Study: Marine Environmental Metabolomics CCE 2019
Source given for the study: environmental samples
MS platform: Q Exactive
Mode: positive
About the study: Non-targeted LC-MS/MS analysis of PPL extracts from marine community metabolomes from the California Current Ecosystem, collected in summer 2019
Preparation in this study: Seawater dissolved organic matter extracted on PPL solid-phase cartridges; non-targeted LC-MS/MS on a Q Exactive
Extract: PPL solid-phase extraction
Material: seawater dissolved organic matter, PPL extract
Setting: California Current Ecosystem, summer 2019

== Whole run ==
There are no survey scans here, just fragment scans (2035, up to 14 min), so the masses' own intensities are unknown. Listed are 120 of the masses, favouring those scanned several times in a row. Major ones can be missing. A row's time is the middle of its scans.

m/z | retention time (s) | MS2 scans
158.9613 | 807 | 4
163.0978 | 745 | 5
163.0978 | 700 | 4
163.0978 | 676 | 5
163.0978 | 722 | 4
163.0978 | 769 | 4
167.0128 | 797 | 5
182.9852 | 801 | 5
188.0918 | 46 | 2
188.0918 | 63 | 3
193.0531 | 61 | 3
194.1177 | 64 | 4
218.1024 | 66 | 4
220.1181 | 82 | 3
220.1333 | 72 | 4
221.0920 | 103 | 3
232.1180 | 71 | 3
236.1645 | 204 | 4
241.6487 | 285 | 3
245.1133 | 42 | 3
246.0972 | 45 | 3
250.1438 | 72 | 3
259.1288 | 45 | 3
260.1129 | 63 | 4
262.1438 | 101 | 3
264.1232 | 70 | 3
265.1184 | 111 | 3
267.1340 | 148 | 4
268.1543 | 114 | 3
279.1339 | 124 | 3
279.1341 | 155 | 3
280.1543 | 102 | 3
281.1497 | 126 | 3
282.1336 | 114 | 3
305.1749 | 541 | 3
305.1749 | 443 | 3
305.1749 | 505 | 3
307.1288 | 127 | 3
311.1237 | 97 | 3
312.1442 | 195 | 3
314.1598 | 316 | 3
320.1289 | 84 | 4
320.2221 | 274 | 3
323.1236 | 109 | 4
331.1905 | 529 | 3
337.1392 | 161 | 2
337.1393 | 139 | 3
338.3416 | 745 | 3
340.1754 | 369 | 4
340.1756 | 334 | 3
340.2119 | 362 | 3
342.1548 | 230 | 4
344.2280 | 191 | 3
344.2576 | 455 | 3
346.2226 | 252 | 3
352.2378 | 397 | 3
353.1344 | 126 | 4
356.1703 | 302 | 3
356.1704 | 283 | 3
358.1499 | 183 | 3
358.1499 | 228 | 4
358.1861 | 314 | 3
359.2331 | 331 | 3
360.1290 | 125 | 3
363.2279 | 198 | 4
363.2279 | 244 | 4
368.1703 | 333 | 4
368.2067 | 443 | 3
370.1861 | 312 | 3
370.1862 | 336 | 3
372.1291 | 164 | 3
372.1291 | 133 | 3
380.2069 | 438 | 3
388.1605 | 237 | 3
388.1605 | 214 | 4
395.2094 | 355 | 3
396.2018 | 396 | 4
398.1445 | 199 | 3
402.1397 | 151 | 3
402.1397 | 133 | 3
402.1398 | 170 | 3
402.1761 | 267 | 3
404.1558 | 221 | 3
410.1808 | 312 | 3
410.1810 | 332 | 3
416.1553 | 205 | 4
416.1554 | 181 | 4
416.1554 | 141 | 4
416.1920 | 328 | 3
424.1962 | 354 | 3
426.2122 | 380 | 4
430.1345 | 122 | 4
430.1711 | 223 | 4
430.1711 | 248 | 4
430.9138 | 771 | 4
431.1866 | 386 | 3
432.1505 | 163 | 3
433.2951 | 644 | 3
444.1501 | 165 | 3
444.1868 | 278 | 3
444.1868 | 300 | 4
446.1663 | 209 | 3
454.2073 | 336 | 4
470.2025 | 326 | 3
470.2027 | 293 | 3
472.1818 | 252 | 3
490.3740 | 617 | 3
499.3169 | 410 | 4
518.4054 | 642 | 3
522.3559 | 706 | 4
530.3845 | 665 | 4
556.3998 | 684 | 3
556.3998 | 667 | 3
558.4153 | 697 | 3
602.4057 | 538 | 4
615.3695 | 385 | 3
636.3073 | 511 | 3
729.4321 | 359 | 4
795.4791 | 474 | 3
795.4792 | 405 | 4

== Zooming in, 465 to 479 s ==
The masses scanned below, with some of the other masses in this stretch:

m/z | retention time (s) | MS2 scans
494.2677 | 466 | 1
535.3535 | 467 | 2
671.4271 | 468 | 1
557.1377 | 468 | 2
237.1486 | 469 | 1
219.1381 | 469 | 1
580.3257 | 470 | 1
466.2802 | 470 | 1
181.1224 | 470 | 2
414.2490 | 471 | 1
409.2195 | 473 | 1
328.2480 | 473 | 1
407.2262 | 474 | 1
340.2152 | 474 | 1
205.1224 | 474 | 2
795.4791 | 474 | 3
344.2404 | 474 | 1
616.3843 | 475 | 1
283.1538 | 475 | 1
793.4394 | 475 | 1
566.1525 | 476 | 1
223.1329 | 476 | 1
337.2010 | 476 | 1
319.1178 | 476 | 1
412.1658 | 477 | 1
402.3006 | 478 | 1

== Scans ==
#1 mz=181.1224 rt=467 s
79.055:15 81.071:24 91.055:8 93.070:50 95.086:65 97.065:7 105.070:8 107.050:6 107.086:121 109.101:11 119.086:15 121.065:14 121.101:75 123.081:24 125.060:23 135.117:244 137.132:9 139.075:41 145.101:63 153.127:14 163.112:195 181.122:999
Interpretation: C11H16O2, seen as [M+H]+. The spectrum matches Dihydroactinidiolide, CC1(C)CCCC2(C)OC(=O)C=C12 (MSI level 2).
Assigned peaks: 79.055 = C6H7+; 81.071 = C6H9+; 91.055 = C7H7+ loss of C4H10O2; 93.070 = C7H9+ loss of C4H8O2; 95.086 = C7H11+ loss of C4H6O2; 97.065 = C6H9O+ loss of C5H8O; 105.070 = C8H9+ loss of C3H8O2; 107.050 = C7H7O+ loss of C4H10O; 107.086 = C8H11+ loss of C3H6O2; 109.101 = C8H13+ loss of C3H4O2; 119.086 = C9H11+ loss of C2H6O2; 121.065 = C8H9O+ loss of C3H8O; 121.101 = C9H13+ loss of C2H4O2; 123.081 = C8H11O+ loss of C3H6O; 125.060 = C7H9O2+ loss of C4H8; 135.117 = C10H15+ loss of CH2O2; 137.132 = C10H17+ loss of CO2; 139.075 = C8H11O2+ loss of C3H6; 153.127 = C10H17O+ loss of CO; 163.112 = C11H15O+ loss of H2O; 181.122 = precursor

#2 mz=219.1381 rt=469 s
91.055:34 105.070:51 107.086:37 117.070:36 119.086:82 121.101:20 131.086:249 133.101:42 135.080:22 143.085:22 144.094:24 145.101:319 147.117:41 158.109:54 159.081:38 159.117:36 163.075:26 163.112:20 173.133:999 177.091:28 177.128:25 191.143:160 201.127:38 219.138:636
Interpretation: Ion formula C14H19O2+; adduct and structure open.
Assigned peaks: 105.070 = C8H9+; 119.086 = C9H11+; 131.086 = C10H11+ loss of C4H8O2; 133.101 = C10H13+ loss of C4H6O2; 147.117 = C11H15+ loss of C3H4O2; 173.133 = C13H17+ loss of CH2O2; 191.143 = C13H19O+ loss of CO; 219.138 = precursor

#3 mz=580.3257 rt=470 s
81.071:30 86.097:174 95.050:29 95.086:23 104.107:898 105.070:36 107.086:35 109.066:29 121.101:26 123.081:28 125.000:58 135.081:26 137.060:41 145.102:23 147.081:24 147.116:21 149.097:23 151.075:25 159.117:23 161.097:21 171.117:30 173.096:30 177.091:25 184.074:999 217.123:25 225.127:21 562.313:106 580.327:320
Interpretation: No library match. Tentative formulas, best first: C34H46NO7+ 0.54; C27H51NO10P+ 0.34. If C34H46NO7+: assigned ions: 137.060 C8H9O2+, 104.107 C5H14NO+, 86.097 C5H12N+.

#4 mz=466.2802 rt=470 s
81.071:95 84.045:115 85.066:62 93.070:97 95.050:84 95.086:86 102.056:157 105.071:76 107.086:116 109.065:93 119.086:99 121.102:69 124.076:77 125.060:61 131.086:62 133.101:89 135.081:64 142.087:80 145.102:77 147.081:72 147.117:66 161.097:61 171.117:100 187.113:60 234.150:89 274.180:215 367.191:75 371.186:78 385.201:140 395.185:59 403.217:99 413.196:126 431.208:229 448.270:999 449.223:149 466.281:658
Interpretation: Ion formula C25H40NO7+; adduct and structure open.
Assigned peaks: 81.071 = C6H9+; 84.045 = C4H6NO+; 85.066 = C5H9O+; 93.070 = C7H9+; 95.050 = C6H7O+; 95.086 = C7H11+; 102.056 = C4H8NO2+; 105.071 = C8H9+; 107.086 = C8H11+; 109.065 = C7H9O+; 119.086 = C9H11+; 121.102 = C9H13+; 124.076 = C7H10NO+; 125.060 = C7H9O2+; 131.086 = C10H11+; 133.101 = C10H13+; 135.081 = C9H11O+; 142.087 = C7H12NO2+; 147.081 = C10H11O+; 147.117 = C11H15+; 161.097 = C11H13O+; 171.117 = C13H15+; 187.113 = C13H15O+; 234.150 = C14H20NO2+; 274.180 = C17H24NO2+; 367.191 = C23H27O4+; 371.186 = C22H27O5+; 448.270 = C25H38NO6+ loss of H2O; 466.281 = precursor

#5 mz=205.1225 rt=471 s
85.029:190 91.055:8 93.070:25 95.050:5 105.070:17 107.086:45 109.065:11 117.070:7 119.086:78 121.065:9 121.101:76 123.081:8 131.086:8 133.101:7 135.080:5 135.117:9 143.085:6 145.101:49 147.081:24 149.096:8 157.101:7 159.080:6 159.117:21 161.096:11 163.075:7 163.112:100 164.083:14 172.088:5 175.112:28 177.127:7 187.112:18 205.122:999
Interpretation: Ion formula C13H17O2+; adduct and structure open.
Assigned peaks: 85.029 = C4H5O2+; 91.055 = C7H7+; 93.070 = C7H9+; 105.070 = C8H9+; 107.086 = C8H11+ loss of C5H6O2; 109.065 = C7H9O+ loss of C6H8O; 119.086 = C9H11+ loss of C4H6O2; 121.065 = C8H9O+ loss of C5H8O; 121.101 = C9H13+ loss of C4H4O2; 123.081 = C8H11O+ loss of C5H6O; 131.086 = C10H11+ loss of C3H6O2; 135.117 = C10H15+ loss of C3H2O2; 147.081 = C10H11O+ loss of C3H6O; 149.096 = C10H13O+ loss of C3H4O; 159.117 = C12H15+ loss of CH2O2; 161.096 = C11H13O+ loss of C2H4O; 163.112 = C11H15O+ loss of C2H2O; 175.112 = C12H15O+ loss of CH2O; 187.112 = C13H15O+ loss of H2O; 205.122 = precursor

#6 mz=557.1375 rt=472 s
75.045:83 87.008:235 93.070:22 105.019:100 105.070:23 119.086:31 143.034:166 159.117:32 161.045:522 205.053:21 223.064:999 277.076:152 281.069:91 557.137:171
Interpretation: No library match. Tentative formulas, best first: C30H25N2O7S+ 0.11. Low-mass fragments fit 105.019 C3H5O4+, 87.008 C3H3O3+, 75.045 C3H7O2+.

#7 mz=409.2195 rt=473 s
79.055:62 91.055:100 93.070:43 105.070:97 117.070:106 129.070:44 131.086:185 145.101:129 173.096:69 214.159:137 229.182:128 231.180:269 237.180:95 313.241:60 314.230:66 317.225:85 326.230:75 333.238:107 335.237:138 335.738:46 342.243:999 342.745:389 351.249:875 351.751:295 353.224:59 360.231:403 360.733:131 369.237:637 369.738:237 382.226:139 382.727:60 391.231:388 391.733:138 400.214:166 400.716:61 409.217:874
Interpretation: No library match. Formula: undetermined. Low-mass fragments fit 173.096 C12H13O+, 131.086 C10H11+, 117.070 C9H9+, 105.070 C8H9+, 91.055 C7H7+, 79.055 C6H7+.

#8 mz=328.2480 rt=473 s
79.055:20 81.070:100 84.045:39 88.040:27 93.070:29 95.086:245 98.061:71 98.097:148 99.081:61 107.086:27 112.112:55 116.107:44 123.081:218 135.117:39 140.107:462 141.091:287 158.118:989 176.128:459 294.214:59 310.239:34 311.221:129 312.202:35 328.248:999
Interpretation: C18H33NO4, [M+H]+: CC(C)CC1NC(=O)CCCCCCCC(C)OC(=O)CC1O or an isomer (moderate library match).
Assigned peaks: 107.086 = C8H11+; 112.112 = C7H14N+; 116.107 = C6H14NO+; 123.081 = C8H11O+; 135.117 = C10H15+; 140.107 = C8H14NO+; 158.118 = C8H16NO2+; 176.128 = C8H18NO3+; 310.239 = C18H32NO3+ loss of H2O; 328.248 = precursor

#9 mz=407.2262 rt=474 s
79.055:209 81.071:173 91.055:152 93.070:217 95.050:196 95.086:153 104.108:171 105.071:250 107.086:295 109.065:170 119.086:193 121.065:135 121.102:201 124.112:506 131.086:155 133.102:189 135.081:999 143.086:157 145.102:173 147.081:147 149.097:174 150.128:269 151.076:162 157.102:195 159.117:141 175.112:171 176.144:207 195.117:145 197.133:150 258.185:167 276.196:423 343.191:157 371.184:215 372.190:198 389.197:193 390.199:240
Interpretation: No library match. Tentative formulas, best first: C18H32N4NaO5+ 0.21. Mass differences fit H2O + NH3 to 372.190. Low-mass fragments fit 159.117 C12H15+, 157.102 C12H13+, 151.076 C9H11O2+, 150.128 C10H16N+, 149.097 C10H13O+, 143.086 C11H11+, 135.081 C9H11O+, 133.102 C10H13+, 131.086 C10H11+, 124.112 C8H14N+, 121.102 C9H13+, 121.065 C8H9O+, 119.086 C9H11+, 109.065 C7H9O+, 107.086 C8H11+, 105.071 C8H9+, 104.108 C5H14NO+, 95.086 C7H11+, 95.050 C6H7O+, 93.070 C7H9+, 91.055 C7H7+, 81.071 C6H9+, 79.055 C6H7+.

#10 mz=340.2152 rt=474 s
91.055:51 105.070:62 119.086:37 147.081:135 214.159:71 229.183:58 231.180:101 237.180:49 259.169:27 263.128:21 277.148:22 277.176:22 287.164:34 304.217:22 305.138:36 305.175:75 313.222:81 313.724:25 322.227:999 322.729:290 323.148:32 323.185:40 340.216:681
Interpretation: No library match. Formula: undetermined. Low-mass fragments fit 147.081 C10H11O+, 105.070 C8H9+, 91.055 C7H7+.

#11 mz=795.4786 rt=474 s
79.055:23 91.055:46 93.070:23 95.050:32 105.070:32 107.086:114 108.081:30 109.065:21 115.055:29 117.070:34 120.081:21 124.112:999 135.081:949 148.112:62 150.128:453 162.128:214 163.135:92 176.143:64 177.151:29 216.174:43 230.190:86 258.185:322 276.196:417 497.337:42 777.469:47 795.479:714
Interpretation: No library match. Formula: undetermined. Low-mass fragments fit 150.128 C10H16N+, 148.112 C10H14N+, 135.081 C9H11O+, 124.112 C8H14N+, 107.086 C8H11+.

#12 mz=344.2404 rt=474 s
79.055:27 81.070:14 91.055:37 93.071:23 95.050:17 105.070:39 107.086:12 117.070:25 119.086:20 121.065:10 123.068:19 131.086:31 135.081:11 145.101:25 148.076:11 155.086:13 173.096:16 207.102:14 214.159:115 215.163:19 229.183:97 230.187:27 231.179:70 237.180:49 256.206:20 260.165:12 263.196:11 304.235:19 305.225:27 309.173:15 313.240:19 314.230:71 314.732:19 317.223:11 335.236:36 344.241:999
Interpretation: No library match. Formula: undetermined. Low-mass fragments fit 135.081 C9H11O+, 131.086 C10H11+, 121.065 C8H9O+, 119.086 C9H11+, 117.070 C9H9+, 107.086 C8H11+, 105.070 C8H9+, 95.050 C6H7O+, 93.071 C7H9+, 91.055 C7H7+, 81.070 C6H9+, 79.055 C6H7+.

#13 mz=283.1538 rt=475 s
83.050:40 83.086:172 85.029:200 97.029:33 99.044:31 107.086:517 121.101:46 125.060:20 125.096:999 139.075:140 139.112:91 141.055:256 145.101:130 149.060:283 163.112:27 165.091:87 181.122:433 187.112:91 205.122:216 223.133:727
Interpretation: Likely formula C15H22O5 ([M+H]+, ion C15H23O5+).
Assigned peaks: 83.050 = C5H7O+; 83.086 = C6H11+; 85.029 = C4H5O2+; 107.086 = C8H11+; 121.101 = C9H13+; 125.096 = C8H13O+; 139.075 = C8H11O2+; 139.112 = C9H15O+; 141.055 = C7H9O3+; 149.060 = C9H9O2+; 165.091 = C10H13O2+; 181.122 = C11H17O2+; 187.112 = C13H15O+; 205.122 = C13H17O2+ loss of C2H6O3; 223.133 = C13H19O3+ loss of C2H4O2

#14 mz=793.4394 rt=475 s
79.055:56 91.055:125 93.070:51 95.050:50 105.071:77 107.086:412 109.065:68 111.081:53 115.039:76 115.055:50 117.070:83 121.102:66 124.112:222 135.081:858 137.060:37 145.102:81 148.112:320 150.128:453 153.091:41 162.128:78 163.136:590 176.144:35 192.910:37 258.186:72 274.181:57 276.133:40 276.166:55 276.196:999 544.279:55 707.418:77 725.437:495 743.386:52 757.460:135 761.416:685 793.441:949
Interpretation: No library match. Formula: undetermined. Mass differences fit CH4O to 761.416. Low-mass fragments fit 150.128 C10H16N+, 135.081 C9H11O+, 124.112 C8H14N+, 121.102 C9H13+, 117.070 C9H9+, 115.039 C5H7O3+, 111.081 C7H11O+, 109.065 C7H9O+, 107.086 C8H11+, 105.071 C8H9+, 95.050 C6H7O+, 93.070 C7H9+, 91.055 C7H7+, 79.055 C6H7+.

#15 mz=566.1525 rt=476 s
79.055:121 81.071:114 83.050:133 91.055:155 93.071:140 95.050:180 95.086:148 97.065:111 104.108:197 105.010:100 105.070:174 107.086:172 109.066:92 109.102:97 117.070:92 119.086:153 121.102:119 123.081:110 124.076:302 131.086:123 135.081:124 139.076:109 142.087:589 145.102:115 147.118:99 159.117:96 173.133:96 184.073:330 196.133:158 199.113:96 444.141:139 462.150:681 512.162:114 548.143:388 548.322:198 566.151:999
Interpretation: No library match. Formula: undetermined. Mass differences fit H2O to 548.143. Low-mass fragments fit 173.133 C13H17+, 159.117 C12H15+, 147.118 C11H15+, 142.087 C7H12NO2+, 135.081 C9H11O+, 131.086 C10H11+, 124.076 C7H10NO+, 123.081 C8H11O+, 121.102 C9H13+, 119.086 C9H11+, 117.070 C9H9+, 109.102 C8H13+, 109.066 C7H9O+, 107.086 C8H11+, 105.070 C8H9+, 104.108 C5H14NO+, 97.065 C6H9O+, 95.086 C7H11+, 95.050 C6H7O+, 93.071 C7H9+, 91.055 C7H7+, 83.050 C5H7O+.

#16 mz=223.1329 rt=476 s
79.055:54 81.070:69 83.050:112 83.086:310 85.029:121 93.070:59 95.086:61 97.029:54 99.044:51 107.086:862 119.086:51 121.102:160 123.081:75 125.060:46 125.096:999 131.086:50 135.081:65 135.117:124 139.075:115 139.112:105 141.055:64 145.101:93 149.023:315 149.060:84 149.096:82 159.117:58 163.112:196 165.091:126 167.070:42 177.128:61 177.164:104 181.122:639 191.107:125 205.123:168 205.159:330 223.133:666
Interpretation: Ion formula C13H19O3+; adduct and structure open.
Assigned peaks: 79.055 = C6H7+; 81.070 = C6H9+; 83.050 = C5H7O+; 83.086 = C6H11+; 85.029 = C4H5O2+; 93.070 = C7H9+; 95.086 = C7H11+; 97.029 = C5H5O2+; 99.044 = C5H7O2+; 107.086 = C8H11+; 119.086 = C9H11+; 121.102 = C9H13+; 123.081 = C8H11O+; 125.060 = C7H9O2+ loss of C6H10O; 125.096 = C8H13O+ loss of C5H6O2; 131.086 = C10H11+ loss of C3H8O3; 135.081 = C9H11O+ loss of C4H8O2; 135.117 = C10H15+ loss of C3H4O3; 139.075 = C8H11O2+ loss of C5H8O; 139.112 = C9H15O+ loss of C4H4O2; 141.055 = C7H9O3+ loss of C6H10; 149.060 = C9H9O2+ loss of C4H10O; 149.096 = C10H13O+ loss of C3H6O2; 159.117 = C12H15+ loss of CH2O2 + H2O; 163.112 = C11H15O+ loss of C2H4O2; 165.091 = C10H13O2+ loss of C3H6O; 167.070 = C9H11O3+ loss of C4H8; 177.128 = C12H17O+ loss of CH2O2; 181.122 = C11H17O2+ loss of C2H2O; 191.107 = C12H15O2+ loss of CH4O; 205.123 = C13H17O2+ loss of H2O; 223.133 = precursor

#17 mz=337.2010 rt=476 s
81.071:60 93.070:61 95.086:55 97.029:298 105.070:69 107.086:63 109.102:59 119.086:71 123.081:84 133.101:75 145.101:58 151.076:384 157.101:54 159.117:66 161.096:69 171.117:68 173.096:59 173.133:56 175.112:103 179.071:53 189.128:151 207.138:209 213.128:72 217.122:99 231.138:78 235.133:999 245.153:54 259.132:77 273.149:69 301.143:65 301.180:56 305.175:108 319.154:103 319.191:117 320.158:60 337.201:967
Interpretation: Ion formula C19H29O5+; adduct and structure open.
Assigned peaks: 81.071 = C6H9+; 93.070 = C7H9+; 95.086 = C7H11+; 97.029 = C5H5O2+; 105.070 = C8H9+; 107.086 = C8H11+; 109.102 = C8H13+; 119.086 = C9H11+; 123.081 = C8H11O+; 133.101 = C10H13+; 151.076 = C9H11O2+; 157.101 = C12H13+; 159.117 = C12H15+; 161.096 = C11H13O+; 171.117 = C13H15+; 173.096 = C12H13O+; 173.133 = C13H17+; 175.112 = C12H15O+; 179.071 = C10H11O3+; 189.128 = C13H17O+; 207.138 = C13H19O2+; 217.122 = C14H17O2+; 235.133 = C14H19O3+; 273.149 = C17H21O3+; 301.180 = C19H25O3+ loss of 2 H2O; 305.175 = C18H25O4+ loss of CH4O; 319.191 = C19H27O4+ loss of H2O; 337.201 = precursor

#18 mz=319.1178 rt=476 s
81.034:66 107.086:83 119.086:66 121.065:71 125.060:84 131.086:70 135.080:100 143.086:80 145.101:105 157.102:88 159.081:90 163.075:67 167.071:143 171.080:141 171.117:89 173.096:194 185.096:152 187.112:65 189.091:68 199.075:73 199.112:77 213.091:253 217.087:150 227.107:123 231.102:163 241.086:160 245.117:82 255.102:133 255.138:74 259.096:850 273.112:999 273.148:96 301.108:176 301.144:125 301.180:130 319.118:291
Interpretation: Likely formula C17H18O6 ([M+H]+, ion C17H19O6+).
Assigned peaks: 81.034 = C5H5O+; 107.086 = C8H11+; 119.086 = C9H11+; 121.065 = C8H9O+; 125.060 = C7H9O2+; 131.086 = C10H11+; 135.080 = C9H11O+; 143.086 = C11H11+; 157.102 = C12H13+; 159.081 = C11H11O+; 163.075 = C10H11O2+; 167.071 = C9H11O3+; 171.080 = C12H11O+; 171.117 = C13H15+; 173.096 = C12H13O+; 185.096 = C13H13O+; 187.112 = C13H15O+; 189.091 = C12H13O2+; 199.075 = C13H11O2+; 199.112 = C14H15O+; 213.091 = C14H13O2+; 217.087 = C13H13O3+; 227.107 = C15H15O2+ loss of C2H4O4; 231.102 = C14H15O3+ loss of C3H4O3; 241.086 = C15H13O3+ loss of C2H6O3; 255.102 = C16H15O3+ loss of CH2O2 + H2O; 259.096 = C15H15O4+ loss of C2H4O2; 273.112 = C16H17O4+ loss of CH2O2; 301.108 = C17H17O5+ loss of H2O; 319.118 = precursor

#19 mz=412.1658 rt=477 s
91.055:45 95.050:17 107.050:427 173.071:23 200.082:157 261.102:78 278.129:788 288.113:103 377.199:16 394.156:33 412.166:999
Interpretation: Coelenteramide, C25H21N3O3, [M+H]+, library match (level 2). SMILES OC(Cc1ccc(O)cc1)=Nc1ncc(-c2ccc(O)cc2)nc1Cc1ccccc1.
Assigned peaks: 91.055 = C7H7+ benzyl/tropylium; 107.050 = C7H7O+ hydroxybenzyl; 200.082 = C11H10N3O+; 261.102 = C17H13N2O+; 278.129 = C17H16N3O+; 394.156 = C25H20N3O2+ loss of H2O; 412.166 = precursor

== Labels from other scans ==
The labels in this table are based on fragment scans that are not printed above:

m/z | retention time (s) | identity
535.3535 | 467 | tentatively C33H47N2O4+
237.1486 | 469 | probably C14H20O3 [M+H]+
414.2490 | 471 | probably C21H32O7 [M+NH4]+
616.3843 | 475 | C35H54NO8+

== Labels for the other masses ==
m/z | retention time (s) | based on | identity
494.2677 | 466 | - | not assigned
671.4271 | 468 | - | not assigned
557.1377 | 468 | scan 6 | not assigned
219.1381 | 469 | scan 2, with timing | probably [M+H-H2O]+ of the molecule that gives 237.1486 (C14H20O3)
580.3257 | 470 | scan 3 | not assigned
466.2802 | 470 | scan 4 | C25H40NO7+
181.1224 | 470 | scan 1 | putatively Dihydroactinidiolide, C11H16O2 [M+H]+
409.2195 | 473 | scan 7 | not assigned
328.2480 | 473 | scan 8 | tentatively CC(C)CC1NC(=O)CCCCCCCC(C)OC(=O)CC1O or an isomer, C18H33NO4 [M+H]+
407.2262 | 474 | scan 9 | not assigned
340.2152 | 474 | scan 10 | not assigned
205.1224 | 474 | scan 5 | C13H17O2+
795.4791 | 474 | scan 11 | not assigned
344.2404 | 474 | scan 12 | not assigned
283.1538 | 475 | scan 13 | probably C15H22O5 [M+H]+
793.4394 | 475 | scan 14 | not assigned
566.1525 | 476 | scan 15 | not assigned
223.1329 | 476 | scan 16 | C13H19O3+
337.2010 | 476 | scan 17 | C19H29O5+
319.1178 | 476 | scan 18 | probably C17H18O6 [M+H]+
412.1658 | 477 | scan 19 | putatively Coelenteramide, C25H21N3O3 [M+H]+
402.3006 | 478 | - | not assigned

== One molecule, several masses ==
- At 469 s, 2 masses probably come from one molecule, C14H20O3: 237.1486 [M+H]+ and 219.1381 [M+H-H2O]+.